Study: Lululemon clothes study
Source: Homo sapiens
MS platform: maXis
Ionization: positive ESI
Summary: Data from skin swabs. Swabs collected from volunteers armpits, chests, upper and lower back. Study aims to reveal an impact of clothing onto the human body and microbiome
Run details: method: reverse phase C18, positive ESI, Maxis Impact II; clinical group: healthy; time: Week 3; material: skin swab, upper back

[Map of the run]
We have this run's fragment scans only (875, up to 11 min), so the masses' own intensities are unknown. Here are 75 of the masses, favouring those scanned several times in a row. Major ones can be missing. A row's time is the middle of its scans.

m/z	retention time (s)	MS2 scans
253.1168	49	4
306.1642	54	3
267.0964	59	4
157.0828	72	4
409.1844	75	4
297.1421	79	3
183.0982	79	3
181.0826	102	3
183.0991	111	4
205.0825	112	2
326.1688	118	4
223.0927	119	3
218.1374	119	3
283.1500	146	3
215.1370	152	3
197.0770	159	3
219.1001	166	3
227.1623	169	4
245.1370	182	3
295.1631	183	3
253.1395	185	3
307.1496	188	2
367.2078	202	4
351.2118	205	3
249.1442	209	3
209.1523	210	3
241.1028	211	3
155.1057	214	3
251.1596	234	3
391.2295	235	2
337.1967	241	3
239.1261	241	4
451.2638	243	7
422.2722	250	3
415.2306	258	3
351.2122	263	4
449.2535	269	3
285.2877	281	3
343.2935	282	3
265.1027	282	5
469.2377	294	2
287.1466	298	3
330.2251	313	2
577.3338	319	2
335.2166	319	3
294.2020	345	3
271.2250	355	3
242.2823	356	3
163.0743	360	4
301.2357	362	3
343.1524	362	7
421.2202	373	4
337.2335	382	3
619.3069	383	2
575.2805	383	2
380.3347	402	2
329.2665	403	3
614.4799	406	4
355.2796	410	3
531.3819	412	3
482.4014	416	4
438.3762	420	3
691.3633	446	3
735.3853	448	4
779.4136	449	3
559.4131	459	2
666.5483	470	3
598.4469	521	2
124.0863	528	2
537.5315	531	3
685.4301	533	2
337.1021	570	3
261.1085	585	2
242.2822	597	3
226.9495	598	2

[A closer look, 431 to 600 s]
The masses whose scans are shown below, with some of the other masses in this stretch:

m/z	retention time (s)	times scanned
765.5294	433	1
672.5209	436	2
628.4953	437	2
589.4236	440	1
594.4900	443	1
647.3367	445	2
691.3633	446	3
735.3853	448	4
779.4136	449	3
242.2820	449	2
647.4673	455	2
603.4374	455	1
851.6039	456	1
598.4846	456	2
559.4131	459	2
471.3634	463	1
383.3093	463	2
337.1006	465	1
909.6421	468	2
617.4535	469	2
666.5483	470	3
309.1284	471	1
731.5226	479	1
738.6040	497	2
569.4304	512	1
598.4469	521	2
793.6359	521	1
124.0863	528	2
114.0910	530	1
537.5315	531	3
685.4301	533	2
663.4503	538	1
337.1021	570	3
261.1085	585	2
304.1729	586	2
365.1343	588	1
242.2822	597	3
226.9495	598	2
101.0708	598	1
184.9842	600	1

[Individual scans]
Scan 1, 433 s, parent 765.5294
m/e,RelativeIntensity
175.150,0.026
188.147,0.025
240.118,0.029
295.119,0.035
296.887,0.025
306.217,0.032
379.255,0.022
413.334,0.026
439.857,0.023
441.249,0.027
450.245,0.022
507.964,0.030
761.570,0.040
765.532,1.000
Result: Tentative composition C38H78NaO13+. This ion alone may not settle the call.

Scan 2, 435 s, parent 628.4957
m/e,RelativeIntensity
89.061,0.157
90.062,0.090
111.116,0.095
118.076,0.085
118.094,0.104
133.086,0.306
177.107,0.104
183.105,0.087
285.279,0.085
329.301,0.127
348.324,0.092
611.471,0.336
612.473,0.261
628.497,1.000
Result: Tentative composition C32H70NO10+. A better scan would help confirm this.

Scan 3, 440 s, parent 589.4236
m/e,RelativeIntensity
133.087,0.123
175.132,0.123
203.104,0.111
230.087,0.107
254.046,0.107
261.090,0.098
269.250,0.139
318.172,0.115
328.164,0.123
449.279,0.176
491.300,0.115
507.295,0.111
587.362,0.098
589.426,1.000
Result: Tentative composition C30H62NaO9+. This ion alone may not settle the call.

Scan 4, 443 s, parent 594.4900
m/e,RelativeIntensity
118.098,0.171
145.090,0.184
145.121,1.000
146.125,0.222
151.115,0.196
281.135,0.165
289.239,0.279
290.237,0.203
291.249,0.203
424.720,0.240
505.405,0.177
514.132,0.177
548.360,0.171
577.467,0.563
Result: Losses from the precursor: NH3 to 577.467. By mass alone: 118.098 C4H12N3O+.

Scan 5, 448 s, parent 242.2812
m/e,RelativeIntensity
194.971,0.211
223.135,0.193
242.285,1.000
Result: Tentative composition C16H36N+. A better scan would help confirm this.

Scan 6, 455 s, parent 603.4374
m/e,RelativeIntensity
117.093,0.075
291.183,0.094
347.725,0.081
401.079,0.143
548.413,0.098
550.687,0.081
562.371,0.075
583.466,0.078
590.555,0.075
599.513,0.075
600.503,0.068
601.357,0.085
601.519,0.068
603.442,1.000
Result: Tentative composition C31H64NaO9+. This ion alone may not settle the call.

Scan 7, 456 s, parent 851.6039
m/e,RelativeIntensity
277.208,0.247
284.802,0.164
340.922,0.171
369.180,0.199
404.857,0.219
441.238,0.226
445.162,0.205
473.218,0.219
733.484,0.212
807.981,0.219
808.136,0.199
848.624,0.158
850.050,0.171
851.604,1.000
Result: Tentative composition C43H88NaO14+. This ion alone may not settle the call. Some main peaks are unassigned, so the spectrum may be mixed.

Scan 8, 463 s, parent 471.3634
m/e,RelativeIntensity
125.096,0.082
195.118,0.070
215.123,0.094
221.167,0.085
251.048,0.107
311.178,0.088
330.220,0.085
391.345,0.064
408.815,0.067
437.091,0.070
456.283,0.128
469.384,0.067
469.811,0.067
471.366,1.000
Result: Tentative composition C25H52NaO6+. This ion alone may not settle the call.

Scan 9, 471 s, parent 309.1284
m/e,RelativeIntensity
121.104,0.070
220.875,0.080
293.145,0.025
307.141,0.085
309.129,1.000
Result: Tentative composition C14H22NaO6+. This ion alone may not settle the call.

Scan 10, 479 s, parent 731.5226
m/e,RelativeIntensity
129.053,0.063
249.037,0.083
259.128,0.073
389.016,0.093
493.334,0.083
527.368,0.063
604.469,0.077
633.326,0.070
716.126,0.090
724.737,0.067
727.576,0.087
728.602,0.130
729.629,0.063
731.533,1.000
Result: Tentative composition C38H76NaO11+. This ion alone may not settle the call.

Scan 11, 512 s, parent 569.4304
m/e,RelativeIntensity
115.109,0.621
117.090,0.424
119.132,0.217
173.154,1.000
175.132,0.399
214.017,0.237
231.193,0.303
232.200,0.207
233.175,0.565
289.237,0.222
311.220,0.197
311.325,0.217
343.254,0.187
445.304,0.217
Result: Not annotated.

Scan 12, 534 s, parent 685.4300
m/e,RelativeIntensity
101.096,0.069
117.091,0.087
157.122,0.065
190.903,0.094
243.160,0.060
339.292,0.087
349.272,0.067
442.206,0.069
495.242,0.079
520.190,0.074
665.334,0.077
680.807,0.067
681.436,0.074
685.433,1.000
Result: Tentative composition C42H63NaO4P+. This ion alone may not settle the call.

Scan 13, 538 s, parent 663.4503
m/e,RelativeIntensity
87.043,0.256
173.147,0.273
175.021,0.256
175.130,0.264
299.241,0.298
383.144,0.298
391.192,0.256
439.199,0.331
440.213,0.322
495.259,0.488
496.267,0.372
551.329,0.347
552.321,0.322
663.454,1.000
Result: Tentative composition C42H64O4P+. A better scan would help confirm this. Some main peaks are unassigned, so the spectrum may be mixed.

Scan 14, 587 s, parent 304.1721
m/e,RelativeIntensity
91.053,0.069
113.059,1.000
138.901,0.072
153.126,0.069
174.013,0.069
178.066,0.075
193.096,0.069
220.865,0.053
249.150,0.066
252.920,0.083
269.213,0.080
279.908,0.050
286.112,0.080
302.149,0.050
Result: Ion C14H26NO6+, likely [M+NH4]+ of C14H22O6; structure open. A better scan would help confirm this.
Annotated peaks:
- 91.053 C7H7+
- 113.059 C6H9O2+
- 153.126 C10H17O+
Ranked candidates for C14H22O6 [M+NH4]+:
- 0.40 C=C(C)C(=O)OCCOCCOCCOC(=O)C(=C)C
- 0.03 CC=CC(=O)OCCOCCOCCOC(=O)C=CC
- 0.57 none of these

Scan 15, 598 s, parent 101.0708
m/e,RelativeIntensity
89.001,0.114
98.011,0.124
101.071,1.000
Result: Tentative composition C4H9N2O+. A better scan would help confirm this.

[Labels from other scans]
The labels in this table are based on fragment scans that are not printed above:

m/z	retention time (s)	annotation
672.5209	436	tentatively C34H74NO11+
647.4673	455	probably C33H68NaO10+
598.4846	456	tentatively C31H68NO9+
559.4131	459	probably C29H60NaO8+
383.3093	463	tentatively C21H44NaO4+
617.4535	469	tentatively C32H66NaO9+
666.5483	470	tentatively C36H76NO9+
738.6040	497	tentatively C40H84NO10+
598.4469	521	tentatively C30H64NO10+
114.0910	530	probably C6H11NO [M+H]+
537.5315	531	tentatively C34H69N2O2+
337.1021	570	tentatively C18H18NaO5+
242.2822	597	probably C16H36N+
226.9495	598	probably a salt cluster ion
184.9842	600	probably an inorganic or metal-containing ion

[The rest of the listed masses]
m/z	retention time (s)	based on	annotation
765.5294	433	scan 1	tentatively C38H78NaO13+
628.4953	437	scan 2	tentatively C32H70NO10+
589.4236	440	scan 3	tentatively C30H62NaO9+
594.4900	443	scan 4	not assigned
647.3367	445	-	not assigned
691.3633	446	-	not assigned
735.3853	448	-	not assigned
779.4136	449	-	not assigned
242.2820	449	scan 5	tentatively C16H36N+
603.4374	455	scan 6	tentatively C31H64NaO9+
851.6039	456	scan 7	tentatively C43H88NaO14+ (the spectrum may be mixed)
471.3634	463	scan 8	tentatively C25H52NaO6+
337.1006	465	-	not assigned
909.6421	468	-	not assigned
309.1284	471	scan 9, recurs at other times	tentatively C14H22NaO6+ (perhaps background, or a peak's tail)
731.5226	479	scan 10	tentatively C38H76NaO11+
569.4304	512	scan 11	not assigned
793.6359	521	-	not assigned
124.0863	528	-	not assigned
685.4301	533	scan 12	tentatively C42H63NaO4P+
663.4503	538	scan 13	tentatively C42H64O4P+ (the spectrum may be mixed)
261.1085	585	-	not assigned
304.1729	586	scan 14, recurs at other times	probably C14H22O6 [M+NH4]+ (perhaps background, or a peak's tail)
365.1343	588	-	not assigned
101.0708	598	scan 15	tentatively C4H9N2O+